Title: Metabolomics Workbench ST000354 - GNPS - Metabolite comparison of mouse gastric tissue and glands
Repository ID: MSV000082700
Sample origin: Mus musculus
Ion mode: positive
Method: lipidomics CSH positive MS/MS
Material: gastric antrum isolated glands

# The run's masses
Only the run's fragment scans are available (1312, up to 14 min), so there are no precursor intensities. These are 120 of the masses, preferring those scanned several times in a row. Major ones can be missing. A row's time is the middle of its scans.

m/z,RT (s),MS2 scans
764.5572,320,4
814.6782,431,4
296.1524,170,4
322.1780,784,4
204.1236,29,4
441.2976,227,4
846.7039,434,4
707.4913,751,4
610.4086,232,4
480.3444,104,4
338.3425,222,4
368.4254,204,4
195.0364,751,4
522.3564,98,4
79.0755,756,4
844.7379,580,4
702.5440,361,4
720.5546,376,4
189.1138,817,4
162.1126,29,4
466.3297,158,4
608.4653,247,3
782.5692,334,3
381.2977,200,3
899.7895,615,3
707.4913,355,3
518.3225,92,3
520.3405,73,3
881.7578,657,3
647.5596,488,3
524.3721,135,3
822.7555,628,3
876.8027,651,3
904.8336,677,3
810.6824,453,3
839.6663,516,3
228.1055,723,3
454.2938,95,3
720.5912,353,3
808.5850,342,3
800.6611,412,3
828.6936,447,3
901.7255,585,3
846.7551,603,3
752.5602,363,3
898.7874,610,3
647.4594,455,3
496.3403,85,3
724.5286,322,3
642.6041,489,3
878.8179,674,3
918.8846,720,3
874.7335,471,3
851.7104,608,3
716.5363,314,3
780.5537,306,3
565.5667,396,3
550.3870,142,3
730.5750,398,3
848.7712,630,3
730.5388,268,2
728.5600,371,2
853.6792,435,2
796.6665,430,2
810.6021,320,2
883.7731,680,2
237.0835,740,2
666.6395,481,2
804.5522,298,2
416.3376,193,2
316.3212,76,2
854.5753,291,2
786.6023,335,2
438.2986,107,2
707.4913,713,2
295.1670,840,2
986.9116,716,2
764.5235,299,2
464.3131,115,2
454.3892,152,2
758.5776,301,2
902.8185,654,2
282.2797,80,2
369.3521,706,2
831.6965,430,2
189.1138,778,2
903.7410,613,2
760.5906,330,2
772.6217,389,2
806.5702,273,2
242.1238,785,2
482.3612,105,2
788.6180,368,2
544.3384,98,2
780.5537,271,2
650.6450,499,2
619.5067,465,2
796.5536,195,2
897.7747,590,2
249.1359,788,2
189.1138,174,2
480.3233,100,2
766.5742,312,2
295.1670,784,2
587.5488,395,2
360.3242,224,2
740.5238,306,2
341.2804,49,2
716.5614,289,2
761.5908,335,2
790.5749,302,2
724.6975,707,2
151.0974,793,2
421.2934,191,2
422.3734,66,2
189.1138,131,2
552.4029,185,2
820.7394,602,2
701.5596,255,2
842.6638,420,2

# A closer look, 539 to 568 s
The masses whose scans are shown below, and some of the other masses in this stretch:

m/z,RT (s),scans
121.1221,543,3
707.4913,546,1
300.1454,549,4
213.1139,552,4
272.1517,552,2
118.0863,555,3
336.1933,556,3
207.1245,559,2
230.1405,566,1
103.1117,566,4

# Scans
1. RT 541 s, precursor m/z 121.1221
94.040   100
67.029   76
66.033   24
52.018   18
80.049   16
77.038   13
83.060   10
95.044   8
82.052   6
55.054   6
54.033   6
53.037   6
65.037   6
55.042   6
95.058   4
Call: Unassigned.

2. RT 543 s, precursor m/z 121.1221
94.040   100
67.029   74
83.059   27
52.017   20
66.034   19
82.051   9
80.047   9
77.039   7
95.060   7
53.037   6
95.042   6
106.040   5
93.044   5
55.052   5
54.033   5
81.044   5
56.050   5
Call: Unassigned.

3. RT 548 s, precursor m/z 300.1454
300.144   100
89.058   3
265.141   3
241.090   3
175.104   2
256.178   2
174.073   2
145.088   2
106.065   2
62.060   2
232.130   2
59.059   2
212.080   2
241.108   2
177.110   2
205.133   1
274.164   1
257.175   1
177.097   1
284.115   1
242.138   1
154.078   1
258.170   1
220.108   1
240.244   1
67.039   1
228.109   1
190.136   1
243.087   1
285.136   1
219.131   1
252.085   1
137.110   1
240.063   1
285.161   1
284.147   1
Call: By mass alone: 106.065 C7H8N+, 62.060 C2H8NO+.

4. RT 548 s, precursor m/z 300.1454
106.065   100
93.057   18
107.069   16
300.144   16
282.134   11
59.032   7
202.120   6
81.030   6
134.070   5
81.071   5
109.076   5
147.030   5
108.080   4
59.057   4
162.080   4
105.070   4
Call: Ion formula probably C14H22NO6+. The call may need more than this one scan. Estimated probability 0.55.
Peak formulas, by exact mass: 81.071 = C6H9+; 93.057 = C6H7N+•; 105.070 = C8H9+; 106.065 = C7H8N+; 282.134 = C14H20NO5+ (loss of H2O); 300.144 = precursor

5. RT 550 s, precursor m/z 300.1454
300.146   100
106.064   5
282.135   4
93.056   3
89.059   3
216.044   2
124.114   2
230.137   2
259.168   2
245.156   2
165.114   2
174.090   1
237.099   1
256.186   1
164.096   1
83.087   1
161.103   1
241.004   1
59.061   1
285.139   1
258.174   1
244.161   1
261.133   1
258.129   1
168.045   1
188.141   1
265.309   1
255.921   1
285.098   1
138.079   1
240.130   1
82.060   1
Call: Losses from the precursor: C6H8O6 to 124.114. By mass alone: 89.059 C4H9O2+, 59.061 C2H7N2+. Possible markers: 89.059 (polyethylene glycol unit).

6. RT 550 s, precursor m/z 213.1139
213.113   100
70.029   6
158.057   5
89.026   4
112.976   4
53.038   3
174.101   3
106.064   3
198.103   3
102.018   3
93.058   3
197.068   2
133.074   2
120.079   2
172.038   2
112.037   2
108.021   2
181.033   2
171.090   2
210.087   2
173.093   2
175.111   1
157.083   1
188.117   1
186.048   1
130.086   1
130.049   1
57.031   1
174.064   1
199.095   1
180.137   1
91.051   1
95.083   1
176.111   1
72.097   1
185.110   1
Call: Ion formula probably C12H13N4+. A better scan would help confirm this.

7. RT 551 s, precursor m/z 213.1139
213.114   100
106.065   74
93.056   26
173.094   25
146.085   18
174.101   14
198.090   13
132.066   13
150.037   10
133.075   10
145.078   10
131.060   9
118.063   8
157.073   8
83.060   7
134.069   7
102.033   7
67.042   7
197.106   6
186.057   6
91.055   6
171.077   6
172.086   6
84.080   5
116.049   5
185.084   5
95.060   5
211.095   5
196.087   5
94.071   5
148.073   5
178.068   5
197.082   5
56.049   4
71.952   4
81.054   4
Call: Ion formula probably C12H13N4+. Estimated probability 0.64.
Peak formulas, by exact mass: 56.049 = C3H6N+; 83.060 = C4H7N2+; 91.055 = C7H7+; 93.056 = C6H7N+•; 102.033 = C7H4N+; 106.065 = C7H8N+; 116.049 = C8H6N+ (loss of C4H7N3); 131.060 = C8H7N2+ (loss of C4H6N2); 146.085 = C9H10N2+•; 172.086 = C10H10N3+ (loss of C2H3N); 173.094 = C10H11N3+•; 196.087 = C12H10N3+ (loss of NH3); 197.082 = C11H9N4+ (loss of CH4); 198.090 = C11H10N4+•; 213.114 = precursor

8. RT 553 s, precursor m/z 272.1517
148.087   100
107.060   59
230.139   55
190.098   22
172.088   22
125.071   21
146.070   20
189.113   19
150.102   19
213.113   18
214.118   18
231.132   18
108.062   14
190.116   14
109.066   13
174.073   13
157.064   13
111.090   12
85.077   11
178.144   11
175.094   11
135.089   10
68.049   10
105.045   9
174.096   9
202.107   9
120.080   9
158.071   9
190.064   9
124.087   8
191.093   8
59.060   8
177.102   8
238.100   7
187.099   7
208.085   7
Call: By mass alone: 158.071 C9H8N3+, 150.102 C8H12N3+, 125.071 C6H9N2O+, 124.087 C6H10N3+, 107.060 C6H7N2+, 105.045 C6H5N2+, 68.049 C4H6N+, 59.060 C2H7N2+. Ranked ion formulas (unconfirmed): C14H18N5O+ 0.18.

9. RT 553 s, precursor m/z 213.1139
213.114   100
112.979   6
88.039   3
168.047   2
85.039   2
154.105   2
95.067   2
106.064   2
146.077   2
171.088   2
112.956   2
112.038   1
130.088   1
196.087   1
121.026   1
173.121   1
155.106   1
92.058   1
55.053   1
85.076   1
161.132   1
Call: Ion formula probably C12H13N4+. Another ion of the same compound would help confirm this.

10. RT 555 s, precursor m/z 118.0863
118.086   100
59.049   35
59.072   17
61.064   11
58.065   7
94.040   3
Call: The ion is C5H12NO2+. Estimated probability 1.00.
Peak formulas, by exact mass: 58.065 = C3H8N+ (loss of C2H4O2); 59.049 = C3H7O+ (loss of C2H5NO); 61.064 = C3H9O+ (loss of C2H3NO); 118.086 = precursor
Possible structures for C5H12NO2 [M]+ (probability): methoxycarbonyl(trimethyl)azanium, COC(=O)[N+](C)(C)C (0.25); C[N+](C)(C)COC=O (in silico) (0.04); none of these (0.71)

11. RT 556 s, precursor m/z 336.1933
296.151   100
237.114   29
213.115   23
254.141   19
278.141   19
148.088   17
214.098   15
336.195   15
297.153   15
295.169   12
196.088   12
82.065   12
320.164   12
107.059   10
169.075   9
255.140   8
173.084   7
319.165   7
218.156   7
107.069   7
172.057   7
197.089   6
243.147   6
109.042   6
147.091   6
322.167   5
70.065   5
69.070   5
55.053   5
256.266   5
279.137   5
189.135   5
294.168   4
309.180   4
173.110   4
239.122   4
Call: By mass alone: 82.065 C5H8N+, 70.065 C4H8N+.

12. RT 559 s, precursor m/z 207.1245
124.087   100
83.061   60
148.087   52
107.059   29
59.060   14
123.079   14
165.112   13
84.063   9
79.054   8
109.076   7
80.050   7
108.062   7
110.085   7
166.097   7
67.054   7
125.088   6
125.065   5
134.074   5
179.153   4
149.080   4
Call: The ion is C10H15N4O+. Estimated probability 0.91.
Peak formulas, by exact mass: 59.060 = C2H7N2+; 67.054 = C5H7+; 79.054 = C6H7+; 80.050 = C5H6N+; 83.061 = C4H7N2+; 107.059 = C6H7N2+; 109.076 = C6H9N2+ (loss of C4H6N2O); 124.087 = C6H10N3+ (loss of C4H5NO); 148.087 = C8H10N3+ (loss of C2H5NO); 166.097 = C8H12N3O+ (loss of C2H3N)

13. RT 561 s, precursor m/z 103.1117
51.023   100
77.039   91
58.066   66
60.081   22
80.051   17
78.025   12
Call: By mass alone: 60.081 C3H10N+, 58.066 C3H8N+.

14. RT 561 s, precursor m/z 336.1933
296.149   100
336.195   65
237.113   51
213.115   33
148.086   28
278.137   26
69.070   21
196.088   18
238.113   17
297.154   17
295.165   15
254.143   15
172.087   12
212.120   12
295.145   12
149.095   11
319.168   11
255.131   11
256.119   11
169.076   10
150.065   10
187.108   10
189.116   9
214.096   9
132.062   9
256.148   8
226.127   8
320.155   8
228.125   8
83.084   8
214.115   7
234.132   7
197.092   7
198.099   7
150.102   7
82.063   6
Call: By mass alone: 172.087 C10H10N3+, 69.070 C5H9+.

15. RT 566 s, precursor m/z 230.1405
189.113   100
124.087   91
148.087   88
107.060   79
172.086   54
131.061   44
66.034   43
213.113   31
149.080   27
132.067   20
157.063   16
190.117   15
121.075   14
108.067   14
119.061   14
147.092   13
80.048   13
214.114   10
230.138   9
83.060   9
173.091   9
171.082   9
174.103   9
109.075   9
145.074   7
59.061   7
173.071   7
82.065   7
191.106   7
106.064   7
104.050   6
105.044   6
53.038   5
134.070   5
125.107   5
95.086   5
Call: The ion is C12H16N5+. Estimated probability 1.00.
Peak formulas, by exact mass: 53.038 = C4H5+; 59.061 = C2H7N2+; 66.034 = C4H4N+; 80.048 = C5H6N+; 82.065 = C5H8N+; 83.060 = C4H7N2+; 95.086 = C7H11+; 104.050 = C7H6N+; 105.044 = C6H5N2+; 106.064 = C7H8N+; 107.060 = C6H7N2+; 119.061 = C7H7N2+; 121.075 = C7H9N2+; 124.087 = C6H10N3+; 125.107 = C7H13N2+; 131.061 = C8H7N2+ (loss of C4H9N3); 147.092 = C9H11N2+ (loss of C3H5N3); 148.087 = C8H10N3+ (loss of C4H6N2); 157.063 = C9H7N3+•; 172.086 = C10H10N3+ (loss of C2H6N2); 174.103 = C10H12N3+ (loss of C2H4N2); 189.113 = C10H13N4+ (loss of C2H3N); 213.113 = C12H13N4+ (loss of NH3); 230.138 = precursor

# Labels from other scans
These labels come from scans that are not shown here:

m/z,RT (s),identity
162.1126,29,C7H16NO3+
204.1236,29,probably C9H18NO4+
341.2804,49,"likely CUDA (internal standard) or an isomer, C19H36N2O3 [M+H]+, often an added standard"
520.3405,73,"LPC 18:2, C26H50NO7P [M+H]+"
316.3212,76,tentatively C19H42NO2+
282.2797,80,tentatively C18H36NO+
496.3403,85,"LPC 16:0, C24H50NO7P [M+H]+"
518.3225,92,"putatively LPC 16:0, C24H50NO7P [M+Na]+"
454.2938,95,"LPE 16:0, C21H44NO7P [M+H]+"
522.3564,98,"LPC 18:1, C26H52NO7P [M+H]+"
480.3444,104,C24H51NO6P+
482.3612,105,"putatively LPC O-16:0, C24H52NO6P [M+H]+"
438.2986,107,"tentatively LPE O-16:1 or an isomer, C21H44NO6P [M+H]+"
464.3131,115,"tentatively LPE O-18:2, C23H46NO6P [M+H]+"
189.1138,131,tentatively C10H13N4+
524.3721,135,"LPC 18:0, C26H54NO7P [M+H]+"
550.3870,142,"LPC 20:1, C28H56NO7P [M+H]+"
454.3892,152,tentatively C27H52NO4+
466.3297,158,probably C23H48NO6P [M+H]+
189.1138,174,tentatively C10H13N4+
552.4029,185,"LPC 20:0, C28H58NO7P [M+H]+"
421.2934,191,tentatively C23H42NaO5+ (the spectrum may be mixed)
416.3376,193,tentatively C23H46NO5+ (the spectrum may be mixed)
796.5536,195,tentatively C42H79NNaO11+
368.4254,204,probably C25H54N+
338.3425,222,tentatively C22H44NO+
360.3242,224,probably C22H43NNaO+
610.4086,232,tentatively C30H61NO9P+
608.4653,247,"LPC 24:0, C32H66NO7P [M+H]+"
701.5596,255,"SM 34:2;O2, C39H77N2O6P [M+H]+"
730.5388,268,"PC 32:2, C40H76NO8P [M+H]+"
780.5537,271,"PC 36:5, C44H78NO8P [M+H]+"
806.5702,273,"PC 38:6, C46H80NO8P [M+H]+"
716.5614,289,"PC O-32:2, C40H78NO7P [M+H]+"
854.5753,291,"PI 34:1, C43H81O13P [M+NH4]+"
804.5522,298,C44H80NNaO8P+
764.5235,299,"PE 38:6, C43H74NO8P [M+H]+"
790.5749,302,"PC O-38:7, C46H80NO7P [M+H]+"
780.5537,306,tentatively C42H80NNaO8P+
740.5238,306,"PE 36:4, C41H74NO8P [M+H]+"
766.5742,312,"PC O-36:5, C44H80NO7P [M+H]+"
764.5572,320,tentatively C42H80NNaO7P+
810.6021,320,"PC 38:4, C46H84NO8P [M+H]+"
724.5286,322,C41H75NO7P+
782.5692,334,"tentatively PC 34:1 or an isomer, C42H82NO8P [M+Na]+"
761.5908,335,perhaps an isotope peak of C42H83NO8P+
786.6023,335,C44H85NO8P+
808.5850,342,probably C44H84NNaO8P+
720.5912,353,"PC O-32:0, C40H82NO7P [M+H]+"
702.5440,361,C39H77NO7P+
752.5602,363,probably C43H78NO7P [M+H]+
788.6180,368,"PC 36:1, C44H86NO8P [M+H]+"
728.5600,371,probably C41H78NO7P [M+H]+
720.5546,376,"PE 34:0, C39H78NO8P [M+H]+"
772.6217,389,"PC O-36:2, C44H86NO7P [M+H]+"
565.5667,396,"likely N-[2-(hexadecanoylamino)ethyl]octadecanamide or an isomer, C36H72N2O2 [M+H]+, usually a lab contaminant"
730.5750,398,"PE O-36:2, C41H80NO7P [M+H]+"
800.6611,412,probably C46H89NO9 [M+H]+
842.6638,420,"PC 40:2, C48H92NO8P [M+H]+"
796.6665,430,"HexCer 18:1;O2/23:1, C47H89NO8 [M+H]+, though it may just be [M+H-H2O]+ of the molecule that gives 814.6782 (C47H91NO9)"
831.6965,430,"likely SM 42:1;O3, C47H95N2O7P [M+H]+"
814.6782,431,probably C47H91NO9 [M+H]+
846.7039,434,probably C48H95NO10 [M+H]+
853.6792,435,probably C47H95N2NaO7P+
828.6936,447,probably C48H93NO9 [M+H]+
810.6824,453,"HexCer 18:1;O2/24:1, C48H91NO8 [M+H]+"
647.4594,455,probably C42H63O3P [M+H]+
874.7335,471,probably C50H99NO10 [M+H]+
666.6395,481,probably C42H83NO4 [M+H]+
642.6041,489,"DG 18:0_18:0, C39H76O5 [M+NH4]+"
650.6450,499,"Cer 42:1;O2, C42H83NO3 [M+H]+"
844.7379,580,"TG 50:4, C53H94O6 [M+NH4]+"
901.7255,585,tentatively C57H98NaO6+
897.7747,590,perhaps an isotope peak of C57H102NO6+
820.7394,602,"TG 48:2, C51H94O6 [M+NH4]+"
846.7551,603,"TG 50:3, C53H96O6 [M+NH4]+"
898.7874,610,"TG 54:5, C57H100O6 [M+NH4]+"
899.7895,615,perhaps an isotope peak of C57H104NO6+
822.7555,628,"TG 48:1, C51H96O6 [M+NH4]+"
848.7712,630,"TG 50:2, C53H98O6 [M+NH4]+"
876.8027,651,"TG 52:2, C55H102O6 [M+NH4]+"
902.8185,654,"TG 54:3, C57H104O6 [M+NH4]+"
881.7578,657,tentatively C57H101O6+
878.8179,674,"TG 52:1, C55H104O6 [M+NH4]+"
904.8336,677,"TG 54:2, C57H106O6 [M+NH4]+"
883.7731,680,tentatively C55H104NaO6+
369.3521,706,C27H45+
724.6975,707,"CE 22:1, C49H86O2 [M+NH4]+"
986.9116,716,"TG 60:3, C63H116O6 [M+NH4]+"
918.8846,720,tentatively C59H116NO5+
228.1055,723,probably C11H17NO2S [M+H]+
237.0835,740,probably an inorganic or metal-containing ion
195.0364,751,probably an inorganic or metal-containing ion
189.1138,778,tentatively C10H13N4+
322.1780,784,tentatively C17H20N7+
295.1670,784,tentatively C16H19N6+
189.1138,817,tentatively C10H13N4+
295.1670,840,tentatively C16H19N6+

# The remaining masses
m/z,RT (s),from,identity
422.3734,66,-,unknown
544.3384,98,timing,probably [M+Na]+ of the molecule that gives 522.3564 (LPC 18:1)
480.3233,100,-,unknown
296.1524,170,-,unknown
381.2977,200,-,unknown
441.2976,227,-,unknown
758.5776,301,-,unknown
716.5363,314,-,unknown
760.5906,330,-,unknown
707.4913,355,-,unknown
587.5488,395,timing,"probably [M+Na]+ of the molecule that gives 565.5667 (likely N-[2-(hexadecanoylamino)ethyl]octadecanamide or an isomer), usually a lab contaminant"
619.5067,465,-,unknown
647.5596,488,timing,probably [M+Na]+ of the molecule that gives 642.6041 (DG 18:0_18:0)
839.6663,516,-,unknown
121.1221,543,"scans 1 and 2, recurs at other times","unknown (perhaps background, or a peak's tail)"
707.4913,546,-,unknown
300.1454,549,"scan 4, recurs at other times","tentatively C14H22NO6+ (perhaps background, or a peak's tail)"
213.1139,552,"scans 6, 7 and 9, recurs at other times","tentatively C12H13N4+ (perhaps background, or a peak's tail)"
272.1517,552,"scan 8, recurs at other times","unknown (perhaps background, or a peak's tail)"
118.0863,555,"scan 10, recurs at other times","C5H12NO2+ (perhaps background, or a peak's tail)"
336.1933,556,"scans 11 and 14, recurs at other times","unknown (perhaps background, or a peak's tail)"
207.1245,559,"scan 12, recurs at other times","C10H15N4O+ (perhaps background, or a peak's tail)"
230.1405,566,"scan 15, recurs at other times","C12H16N5+ (perhaps background, or a peak's tail)"
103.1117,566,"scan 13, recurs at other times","unknown (perhaps background, or a peak's tail)"
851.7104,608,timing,probably [M+Na]+ of the molecule that gives 846.7551 (TG 50:3)
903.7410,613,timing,probably [M+Na]+ of the molecule that gives 898.7874 (TG 54:5)
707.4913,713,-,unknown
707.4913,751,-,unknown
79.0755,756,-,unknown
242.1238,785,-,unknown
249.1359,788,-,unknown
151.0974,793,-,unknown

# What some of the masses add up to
- At 98 s, 2 masses probably come from one molecule, LPC 18:1 (C26H52NO7P): 522.3564 [M+H]+ and 544.3384 [M+Na]+.
- At 396 s, 2 masses probably come from one molecule, likely N-[2-(hexadecanoylamino)ethyl]octadecanamide or an isomer (C36H72N2O2), usually a lab contaminant: 565.5667 [M+H]+ and 587.5488 [M+Na]+.
- At 489 s, 2 masses probably come from one molecule, DG 18:0_18:0 (C39H76O5): 642.6041 [M+NH4]+ and 647.5596 [M+Na]+.
- At 603 s, 2 masses probably come from one molecule, TG 50:3 (C53H96O6): 846.7551 [M+NH4]+ and 851.7104 [M+Na]+.
- At 610 s, 2 masses probably come from one molecule, TG 54:5 (C57H100O6): 898.7874 [M+NH4]+ and 903.7410 [M+Na]+.